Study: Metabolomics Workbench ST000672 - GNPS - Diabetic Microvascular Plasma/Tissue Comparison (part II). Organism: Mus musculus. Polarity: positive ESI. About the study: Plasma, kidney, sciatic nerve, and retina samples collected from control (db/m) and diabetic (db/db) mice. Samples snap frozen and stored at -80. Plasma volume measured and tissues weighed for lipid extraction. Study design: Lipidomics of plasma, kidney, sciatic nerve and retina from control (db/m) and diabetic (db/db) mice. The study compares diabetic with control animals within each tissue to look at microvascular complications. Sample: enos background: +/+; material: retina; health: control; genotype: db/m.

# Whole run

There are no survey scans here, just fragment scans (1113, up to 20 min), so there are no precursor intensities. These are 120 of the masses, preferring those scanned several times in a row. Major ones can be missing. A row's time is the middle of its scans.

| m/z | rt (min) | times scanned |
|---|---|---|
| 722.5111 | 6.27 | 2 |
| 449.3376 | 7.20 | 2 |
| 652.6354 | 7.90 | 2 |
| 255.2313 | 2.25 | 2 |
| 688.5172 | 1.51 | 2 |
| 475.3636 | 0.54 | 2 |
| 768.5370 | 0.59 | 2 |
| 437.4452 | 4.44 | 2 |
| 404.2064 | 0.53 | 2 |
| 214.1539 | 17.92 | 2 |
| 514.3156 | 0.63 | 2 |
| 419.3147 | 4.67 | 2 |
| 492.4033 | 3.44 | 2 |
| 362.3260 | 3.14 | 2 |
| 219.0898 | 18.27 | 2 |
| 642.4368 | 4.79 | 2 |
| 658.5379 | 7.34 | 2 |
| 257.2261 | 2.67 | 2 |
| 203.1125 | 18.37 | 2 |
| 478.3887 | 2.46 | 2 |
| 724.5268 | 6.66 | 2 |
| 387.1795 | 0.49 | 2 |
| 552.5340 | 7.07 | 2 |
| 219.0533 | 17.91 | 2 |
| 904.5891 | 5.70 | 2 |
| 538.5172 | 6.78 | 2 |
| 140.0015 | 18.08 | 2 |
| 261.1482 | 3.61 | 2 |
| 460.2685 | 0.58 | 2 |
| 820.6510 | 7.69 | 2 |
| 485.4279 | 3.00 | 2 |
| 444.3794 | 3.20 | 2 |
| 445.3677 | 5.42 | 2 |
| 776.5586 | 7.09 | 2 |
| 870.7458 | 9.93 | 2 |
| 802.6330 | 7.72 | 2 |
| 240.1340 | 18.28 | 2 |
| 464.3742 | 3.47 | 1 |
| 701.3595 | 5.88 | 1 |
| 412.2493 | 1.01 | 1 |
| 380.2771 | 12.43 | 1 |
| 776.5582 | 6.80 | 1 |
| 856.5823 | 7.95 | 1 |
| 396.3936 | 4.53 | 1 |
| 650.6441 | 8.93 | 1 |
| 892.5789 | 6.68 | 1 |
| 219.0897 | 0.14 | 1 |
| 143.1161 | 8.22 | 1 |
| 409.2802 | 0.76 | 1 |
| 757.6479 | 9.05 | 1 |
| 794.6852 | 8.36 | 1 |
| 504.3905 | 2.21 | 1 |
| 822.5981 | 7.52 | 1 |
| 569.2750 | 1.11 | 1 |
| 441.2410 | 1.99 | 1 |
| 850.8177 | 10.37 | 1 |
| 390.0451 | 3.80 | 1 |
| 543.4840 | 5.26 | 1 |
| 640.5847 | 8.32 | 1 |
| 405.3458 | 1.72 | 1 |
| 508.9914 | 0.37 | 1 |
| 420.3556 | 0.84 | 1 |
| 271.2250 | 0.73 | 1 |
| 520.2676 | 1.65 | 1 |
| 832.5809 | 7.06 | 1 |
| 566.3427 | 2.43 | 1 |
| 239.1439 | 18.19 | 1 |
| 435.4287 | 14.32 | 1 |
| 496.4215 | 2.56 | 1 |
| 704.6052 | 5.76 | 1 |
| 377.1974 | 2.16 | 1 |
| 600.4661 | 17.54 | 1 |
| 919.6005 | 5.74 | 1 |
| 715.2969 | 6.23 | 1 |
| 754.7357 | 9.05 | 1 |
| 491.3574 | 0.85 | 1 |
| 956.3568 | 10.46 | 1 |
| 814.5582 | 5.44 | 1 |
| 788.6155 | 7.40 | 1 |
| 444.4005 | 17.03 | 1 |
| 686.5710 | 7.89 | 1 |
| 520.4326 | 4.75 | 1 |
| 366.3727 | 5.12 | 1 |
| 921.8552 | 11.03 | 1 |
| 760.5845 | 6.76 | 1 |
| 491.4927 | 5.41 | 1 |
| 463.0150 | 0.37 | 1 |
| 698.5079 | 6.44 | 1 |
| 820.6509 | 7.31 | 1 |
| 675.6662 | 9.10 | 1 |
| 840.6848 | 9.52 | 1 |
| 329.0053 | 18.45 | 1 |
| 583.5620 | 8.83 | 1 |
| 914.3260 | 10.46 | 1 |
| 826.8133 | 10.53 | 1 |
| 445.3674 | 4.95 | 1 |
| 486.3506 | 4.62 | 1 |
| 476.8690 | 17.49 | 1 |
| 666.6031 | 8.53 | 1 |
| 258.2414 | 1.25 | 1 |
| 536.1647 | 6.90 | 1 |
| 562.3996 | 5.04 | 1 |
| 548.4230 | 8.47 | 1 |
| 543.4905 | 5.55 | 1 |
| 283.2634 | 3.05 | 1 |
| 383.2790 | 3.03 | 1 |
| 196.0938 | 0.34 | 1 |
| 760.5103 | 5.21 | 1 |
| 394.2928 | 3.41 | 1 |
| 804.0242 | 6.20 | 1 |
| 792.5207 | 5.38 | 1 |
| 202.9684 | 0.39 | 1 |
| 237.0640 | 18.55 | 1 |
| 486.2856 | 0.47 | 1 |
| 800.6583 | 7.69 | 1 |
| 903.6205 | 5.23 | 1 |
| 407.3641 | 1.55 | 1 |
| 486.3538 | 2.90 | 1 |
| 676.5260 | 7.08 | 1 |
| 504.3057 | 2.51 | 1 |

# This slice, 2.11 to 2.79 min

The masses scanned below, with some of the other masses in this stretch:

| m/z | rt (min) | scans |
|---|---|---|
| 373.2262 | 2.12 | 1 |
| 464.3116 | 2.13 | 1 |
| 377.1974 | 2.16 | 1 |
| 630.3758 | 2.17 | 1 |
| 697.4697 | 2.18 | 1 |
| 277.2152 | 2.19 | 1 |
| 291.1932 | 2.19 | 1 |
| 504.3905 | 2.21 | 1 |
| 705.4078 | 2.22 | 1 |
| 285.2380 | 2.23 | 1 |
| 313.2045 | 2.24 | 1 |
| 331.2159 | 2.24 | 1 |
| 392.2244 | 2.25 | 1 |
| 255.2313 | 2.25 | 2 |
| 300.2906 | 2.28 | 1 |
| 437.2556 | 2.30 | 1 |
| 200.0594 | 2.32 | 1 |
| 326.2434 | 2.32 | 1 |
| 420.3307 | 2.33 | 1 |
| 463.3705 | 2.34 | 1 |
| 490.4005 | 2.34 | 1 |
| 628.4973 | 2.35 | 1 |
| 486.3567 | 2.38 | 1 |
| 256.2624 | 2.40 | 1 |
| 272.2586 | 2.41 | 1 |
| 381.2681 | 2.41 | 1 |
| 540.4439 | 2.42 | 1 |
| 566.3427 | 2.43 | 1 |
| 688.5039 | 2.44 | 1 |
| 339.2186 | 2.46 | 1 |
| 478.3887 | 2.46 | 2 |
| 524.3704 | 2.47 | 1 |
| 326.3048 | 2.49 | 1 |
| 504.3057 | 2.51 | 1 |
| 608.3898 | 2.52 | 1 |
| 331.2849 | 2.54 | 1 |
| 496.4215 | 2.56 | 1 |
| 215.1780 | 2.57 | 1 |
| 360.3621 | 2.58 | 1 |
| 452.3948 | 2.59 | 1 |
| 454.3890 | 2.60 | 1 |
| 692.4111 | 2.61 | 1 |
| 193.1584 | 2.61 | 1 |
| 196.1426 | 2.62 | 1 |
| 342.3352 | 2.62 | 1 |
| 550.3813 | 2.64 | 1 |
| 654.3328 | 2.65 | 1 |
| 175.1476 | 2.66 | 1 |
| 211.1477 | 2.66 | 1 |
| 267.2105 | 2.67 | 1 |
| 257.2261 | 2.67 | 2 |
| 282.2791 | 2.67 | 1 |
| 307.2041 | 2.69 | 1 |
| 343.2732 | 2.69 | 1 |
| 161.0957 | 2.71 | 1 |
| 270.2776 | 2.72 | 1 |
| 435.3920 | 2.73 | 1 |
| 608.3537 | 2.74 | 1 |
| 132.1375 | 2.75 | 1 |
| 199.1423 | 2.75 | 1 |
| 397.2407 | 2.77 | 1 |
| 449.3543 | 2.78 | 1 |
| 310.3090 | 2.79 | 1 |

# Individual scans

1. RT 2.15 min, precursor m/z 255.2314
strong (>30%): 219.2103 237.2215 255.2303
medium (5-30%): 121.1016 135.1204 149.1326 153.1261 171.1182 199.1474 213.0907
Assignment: Mass differences fit H2O to 237.2215, 2 H2O to 219.2103.

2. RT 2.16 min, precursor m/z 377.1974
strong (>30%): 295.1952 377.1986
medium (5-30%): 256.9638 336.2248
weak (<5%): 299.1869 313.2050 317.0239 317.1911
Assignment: Formula candidates: C20H30N2O3P+ 0.09.

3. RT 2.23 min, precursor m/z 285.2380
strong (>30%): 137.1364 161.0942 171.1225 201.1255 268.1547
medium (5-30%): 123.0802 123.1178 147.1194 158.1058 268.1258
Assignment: Low-mass fragments fit 123.1178 C9H15+.

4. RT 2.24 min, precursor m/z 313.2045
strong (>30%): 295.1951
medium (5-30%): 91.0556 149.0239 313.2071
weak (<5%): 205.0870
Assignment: Mass differences fit H2O to 295.1951. Formula candidates: C16H30N2O2P+ 0.16.

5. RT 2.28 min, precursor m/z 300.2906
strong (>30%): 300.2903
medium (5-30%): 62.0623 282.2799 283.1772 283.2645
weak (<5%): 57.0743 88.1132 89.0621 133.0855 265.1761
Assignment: Tentatively Palmitoylethanolamide, CCCCCCCCCCCCCCCC(=O)NCCO or a related isomer (C18H37NO2, [M+H]+).

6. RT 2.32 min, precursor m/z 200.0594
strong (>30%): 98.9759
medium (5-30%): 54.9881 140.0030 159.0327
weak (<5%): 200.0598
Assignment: Likely calcium adduct ion: CaC7H14NO3+. Estimated probability 0.58.

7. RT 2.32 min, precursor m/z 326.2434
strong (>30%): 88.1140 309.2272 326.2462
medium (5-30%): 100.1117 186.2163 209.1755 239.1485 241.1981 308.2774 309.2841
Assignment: Low-mass fragments fit 100.1117 C6H14N+.

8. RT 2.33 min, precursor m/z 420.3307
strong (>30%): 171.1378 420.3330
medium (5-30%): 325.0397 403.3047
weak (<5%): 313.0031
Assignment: Tentatively Triethylene glycol bis(2-ethylhexanoate), CCCCC(CC)C(=O)OCCOCCOCCOC(=O)C(CC)CCCC (C22H42O6, [M+NH4]+). Estimated probability 0.55.
Possible structures for C22H42O6 [M+NH4]+ (probability): 0.55 Triethylene glycol bis(2-ethylhexanoate), CCCCC(CC)C(=O)OCCOCCOCCOC(=O)C(CC)CCCC | 0.03 CCCCC(CC)C(=O)OC(C)OCCOC(C)OC(=O)C(CC)CCCC | 0.03 CCCC(CCC)C(=O)OCCOCCOCCOC(=O)C(CCC)CCC (in silico) | 0.39 none of these
Peak formulas, by exact mass: 420.3330 C22H46NO6+ precursor | 403.3047 C22H43O6+ (NH3 lost) | 171.1378 C10H19O2+

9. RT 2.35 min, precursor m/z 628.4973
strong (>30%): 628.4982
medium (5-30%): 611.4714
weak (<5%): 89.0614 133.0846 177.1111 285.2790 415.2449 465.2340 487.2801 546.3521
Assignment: Tentatively CCCCCCCCCCCCCCOCCOCCOCCOCCOCCOCCOCCOCCOCCO or a related isomer (C32H66O10, [M+NH4]+). Estimated probability 0.50.
Peak formulas, by exact mass: 628.4982 C32H70NO10+ precursor | 611.4714 C32H67O10+ (NH3 lost) | 285.2790 C18H37O2+

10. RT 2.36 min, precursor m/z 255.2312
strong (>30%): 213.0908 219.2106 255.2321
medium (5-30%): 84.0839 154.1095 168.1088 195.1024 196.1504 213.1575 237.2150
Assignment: Tentative composition C16H31O2+.

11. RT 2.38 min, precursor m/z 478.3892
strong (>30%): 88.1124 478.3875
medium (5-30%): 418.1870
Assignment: Tentative composition C29H52NO4+. A better scan would help confirm this. Estimated probability 0.86.
Peak formulas, by exact mass: 478.3875 C29H52NO4+ precursor | 88.1124 C5H14N+

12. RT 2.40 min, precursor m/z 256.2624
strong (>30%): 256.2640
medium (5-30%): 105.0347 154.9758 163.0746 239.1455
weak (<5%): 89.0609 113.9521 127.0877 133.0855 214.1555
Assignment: Tentative composition C16H34NO+.

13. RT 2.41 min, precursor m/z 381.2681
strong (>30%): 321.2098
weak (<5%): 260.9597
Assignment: Formula candidates: C19H41O5S+ 0.17.

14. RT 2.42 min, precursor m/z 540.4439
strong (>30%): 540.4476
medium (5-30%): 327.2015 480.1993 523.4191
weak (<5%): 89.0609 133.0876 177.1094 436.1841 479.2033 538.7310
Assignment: Tentative composition C28H62NO8+. A better scan would help confirm this. Estimated probability 0.72.
Possible structures for C28H58O8 [M+NH4]+ (probability): 0.40 CCCCCCCCCCCCCCOCCOCCOCCOCCOCCOCCOCCO | 0.60 none of these
Peak formulas, by exact mass: 540.4476 C28H62NO8+ precursor | 523.4191 C28H59O8+ (NH3 lost) | 327.2015 C14H31O8+

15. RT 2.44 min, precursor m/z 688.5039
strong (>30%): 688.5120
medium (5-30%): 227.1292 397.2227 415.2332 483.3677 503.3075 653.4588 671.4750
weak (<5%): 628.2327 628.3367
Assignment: Formula candidates: C34H76NO8P2+ 0.10.

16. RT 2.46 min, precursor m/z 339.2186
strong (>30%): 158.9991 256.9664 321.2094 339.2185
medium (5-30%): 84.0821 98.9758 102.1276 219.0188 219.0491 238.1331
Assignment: Mass differences fit H2O to 321.2094. Low-mass fragments fit 102.1276 C6H16N+.

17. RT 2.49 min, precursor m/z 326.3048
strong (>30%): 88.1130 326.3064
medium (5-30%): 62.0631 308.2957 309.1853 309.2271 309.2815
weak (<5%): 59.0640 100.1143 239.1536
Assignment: Ion C20H40NO2+, likely [M+H]+ of C20H39NO2; structure open.

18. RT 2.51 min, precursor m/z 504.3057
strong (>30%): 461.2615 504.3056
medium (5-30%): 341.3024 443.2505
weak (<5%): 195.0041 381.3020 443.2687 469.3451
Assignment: Tentative composition C23H48NNaO7P+. A better scan would help confirm this.

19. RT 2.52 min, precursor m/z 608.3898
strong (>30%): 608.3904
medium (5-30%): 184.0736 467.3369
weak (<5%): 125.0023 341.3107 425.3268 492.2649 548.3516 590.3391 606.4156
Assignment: Probably PC 22:1;O, C30H58NO9P, as [M+H]+. Estimated probability 0.83.
Peak formulas, by exact mass: 608.3904 C30H59NO9P+ precursor | 467.3369 C27H47O6+ | 184.0736 C5H15NO4P+

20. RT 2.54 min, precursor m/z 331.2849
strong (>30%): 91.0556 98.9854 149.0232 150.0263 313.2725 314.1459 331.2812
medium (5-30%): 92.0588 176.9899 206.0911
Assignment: Probably MG 16:0, C19H38O4, as [M+H]+.

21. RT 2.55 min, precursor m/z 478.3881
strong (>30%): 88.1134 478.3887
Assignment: Tentative composition C29H52NO4+.

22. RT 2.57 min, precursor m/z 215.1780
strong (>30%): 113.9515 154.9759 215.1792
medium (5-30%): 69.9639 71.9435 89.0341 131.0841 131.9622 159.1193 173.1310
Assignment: Mass differences fit C3H6 to 173.1310.

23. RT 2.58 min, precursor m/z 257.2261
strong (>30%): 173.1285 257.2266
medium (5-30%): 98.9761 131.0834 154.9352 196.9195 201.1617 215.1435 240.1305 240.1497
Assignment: Tentative composition C19H29+.

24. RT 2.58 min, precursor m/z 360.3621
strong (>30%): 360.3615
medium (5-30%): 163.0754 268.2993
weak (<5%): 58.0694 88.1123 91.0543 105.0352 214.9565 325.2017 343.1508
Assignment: Composition C25H46N+; not identified further.

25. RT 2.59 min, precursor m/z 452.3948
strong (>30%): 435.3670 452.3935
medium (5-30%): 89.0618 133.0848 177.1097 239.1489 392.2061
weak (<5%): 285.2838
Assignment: Tentatively CCCCCCCCCCCCCCOCCOCCOCCOCCOCCO or a related isomer (C24H50O6, [M+NH4]+). A better scan would help confirm this. Estimated probability 0.58.
Peak formulas, by exact mass: 452.3935 C24H54NO6+ precursor | 435.3670 C24H51O6+ (NH3 lost) | 239.1489 C10H23O6+

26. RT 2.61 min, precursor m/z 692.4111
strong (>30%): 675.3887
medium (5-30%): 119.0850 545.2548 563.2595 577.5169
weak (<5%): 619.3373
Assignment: Mass differences fit NH3 to 675.3887. Low-mass fragments fit 119.0850 C9H11+.

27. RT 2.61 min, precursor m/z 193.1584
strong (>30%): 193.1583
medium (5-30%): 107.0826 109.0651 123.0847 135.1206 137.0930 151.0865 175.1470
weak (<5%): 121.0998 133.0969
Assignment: Composition C13H21O+; not identified further. A better scan would help confirm this.

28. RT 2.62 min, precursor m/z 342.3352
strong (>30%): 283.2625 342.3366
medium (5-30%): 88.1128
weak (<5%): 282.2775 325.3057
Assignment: Tentative composition C21H44NO2+. A better scan would help confirm this. Estimated probability 0.83.
Peak formulas, by exact mass: 342.3366 C21H44NO2+ precursor | 283.2625 C18H35O2+ (C3H9N lost) | 88.1128 C5H14N+

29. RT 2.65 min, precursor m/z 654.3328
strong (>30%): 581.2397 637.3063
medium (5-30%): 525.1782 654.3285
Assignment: Tentatively CC(C)(C)c1ccc(OP2(=O)OCC3(CO2)COP(=O)(Oc2ccc(C(C)(C)C)cc2C(C)(C)C)OC3)c(C(C)(C)C)c1 (C33H50O8P2, [M+NH4]+). Estimated probability 0.63.
Possible structures for C33H50O8P2 [M+NH4]+ (probability): 0.63 CC(C)(C)c1ccc(OP2(=O)OCC3(CO2)COP(=O)(Oc2ccc(C(C)(C)C)cc2C(C)(C)C)OC3)c(C(C)(C)C)c1 | 0.37 none of these
Peak formulas, by exact mass: 654.3285 C33H54NO8P2+ precursor | 637.3063 C33H51O8P2+ (NH3 lost) | 525.1782 C25H35O8P2+

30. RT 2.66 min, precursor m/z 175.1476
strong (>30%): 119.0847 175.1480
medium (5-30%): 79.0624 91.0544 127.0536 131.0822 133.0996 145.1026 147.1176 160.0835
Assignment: Composition C13H19+; not identified further. A better scan would help confirm this.

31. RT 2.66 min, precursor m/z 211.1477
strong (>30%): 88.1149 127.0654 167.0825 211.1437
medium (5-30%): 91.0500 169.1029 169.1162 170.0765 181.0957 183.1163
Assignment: Mass differences fit C2H4 to 183.1163.

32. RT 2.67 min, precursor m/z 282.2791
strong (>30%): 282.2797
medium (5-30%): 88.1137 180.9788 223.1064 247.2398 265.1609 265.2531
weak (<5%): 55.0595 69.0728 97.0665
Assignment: Tentative composition C18H36NO+.

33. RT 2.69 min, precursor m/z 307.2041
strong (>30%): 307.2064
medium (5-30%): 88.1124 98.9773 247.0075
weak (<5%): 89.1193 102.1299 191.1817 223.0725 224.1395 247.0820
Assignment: Low-mass fragments fit 88.1124 C5H14N+.

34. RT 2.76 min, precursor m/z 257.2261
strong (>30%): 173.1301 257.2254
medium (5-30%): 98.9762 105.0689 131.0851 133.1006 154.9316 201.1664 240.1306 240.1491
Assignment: Low-mass fragments fit 133.1006 C10H13+, 131.0851 C10H11+.

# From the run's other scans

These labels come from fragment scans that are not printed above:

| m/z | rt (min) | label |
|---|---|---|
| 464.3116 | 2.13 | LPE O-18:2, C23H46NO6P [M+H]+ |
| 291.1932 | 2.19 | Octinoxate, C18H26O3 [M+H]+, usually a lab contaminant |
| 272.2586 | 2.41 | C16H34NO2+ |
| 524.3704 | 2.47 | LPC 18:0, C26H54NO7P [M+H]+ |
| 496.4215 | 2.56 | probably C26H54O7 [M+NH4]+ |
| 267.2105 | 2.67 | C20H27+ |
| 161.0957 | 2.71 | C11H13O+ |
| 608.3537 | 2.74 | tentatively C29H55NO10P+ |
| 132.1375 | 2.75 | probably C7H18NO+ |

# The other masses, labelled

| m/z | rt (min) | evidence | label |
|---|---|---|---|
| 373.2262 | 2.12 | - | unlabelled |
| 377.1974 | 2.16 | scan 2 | unlabelled |
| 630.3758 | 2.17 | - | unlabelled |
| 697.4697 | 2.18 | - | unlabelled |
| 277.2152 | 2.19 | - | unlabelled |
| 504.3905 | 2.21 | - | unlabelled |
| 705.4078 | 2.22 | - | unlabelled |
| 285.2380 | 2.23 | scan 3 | unlabelled |
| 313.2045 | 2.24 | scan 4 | unlabelled |
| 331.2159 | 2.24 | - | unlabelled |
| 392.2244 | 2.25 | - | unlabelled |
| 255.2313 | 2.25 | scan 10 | tentatively C16H31O2+ |
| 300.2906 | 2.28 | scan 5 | tentatively Palmitoylethanolamide or an isomer, C18H37NO2 [M+H]+ |
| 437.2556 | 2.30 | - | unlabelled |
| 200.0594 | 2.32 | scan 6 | probably a calcium adduct ion |
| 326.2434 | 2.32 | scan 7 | unlabelled |
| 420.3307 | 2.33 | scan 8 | tentatively Triethylene glycol bis(2-ethylhexanoate), C22H42O6 [M+NH4]+, usually a lab contaminant |
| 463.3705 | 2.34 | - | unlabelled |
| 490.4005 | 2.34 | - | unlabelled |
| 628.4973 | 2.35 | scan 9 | tentatively CCCCCCCCCCCCCCOCCOCCOCCOCCOCCOCCOCCOCCOCCO or an isomer, C32H66O10 [M+NH4]+, usually a lab contaminant |
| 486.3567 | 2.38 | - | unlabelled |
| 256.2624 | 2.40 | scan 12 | tentatively C16H34NO+ |
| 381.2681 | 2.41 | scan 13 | unlabelled |
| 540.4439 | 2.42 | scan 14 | tentatively C28H62NO8+ |
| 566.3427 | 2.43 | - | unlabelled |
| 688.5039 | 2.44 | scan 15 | unlabelled |
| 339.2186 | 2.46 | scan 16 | unlabelled |
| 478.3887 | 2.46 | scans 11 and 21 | tentatively C29H52NO4+ |
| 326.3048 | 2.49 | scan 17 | probably C20H39NO2 [M+H]+ |
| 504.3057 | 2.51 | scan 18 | tentatively C23H48NNaO7P+ |
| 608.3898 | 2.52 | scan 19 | likely PC 22:1;O, C30H58NO9P [M+H]+ |
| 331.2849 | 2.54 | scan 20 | likely MG 16:0, C19H38O4 [M+H]+ |
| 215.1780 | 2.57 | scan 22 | unlabelled |
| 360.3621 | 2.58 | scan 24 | probably C25H46N+ |
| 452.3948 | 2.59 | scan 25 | tentatively CCCCCCCCCCCCCCOCCOCCOCCOCCOCCO or an isomer, C24H50O6 [M+NH4]+, usually a lab contaminant |
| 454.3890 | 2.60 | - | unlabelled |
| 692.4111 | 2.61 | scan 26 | unlabelled |
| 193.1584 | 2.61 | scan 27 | probably C13H21O+ |
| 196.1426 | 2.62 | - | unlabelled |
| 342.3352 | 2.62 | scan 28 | tentatively C21H44NO2+ |
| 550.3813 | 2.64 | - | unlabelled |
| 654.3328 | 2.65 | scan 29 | tentatively CC(C)(C)c1ccc(OP2(=O)OCC3(CO2)COP(=O)(Oc2ccc(C(C)(C)C)cc2C(C)(C)C)OC3)c(C(C)(C)C)c1, C33H50O8P2 [M+NH4]+, usually a lab contaminant |
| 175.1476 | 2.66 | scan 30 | probably C13H19+ |
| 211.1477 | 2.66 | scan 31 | unlabelled |
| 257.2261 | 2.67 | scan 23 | tentatively C19H29+ |
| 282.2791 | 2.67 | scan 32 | tentatively C18H36NO+ |
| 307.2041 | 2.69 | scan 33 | unlabelled |
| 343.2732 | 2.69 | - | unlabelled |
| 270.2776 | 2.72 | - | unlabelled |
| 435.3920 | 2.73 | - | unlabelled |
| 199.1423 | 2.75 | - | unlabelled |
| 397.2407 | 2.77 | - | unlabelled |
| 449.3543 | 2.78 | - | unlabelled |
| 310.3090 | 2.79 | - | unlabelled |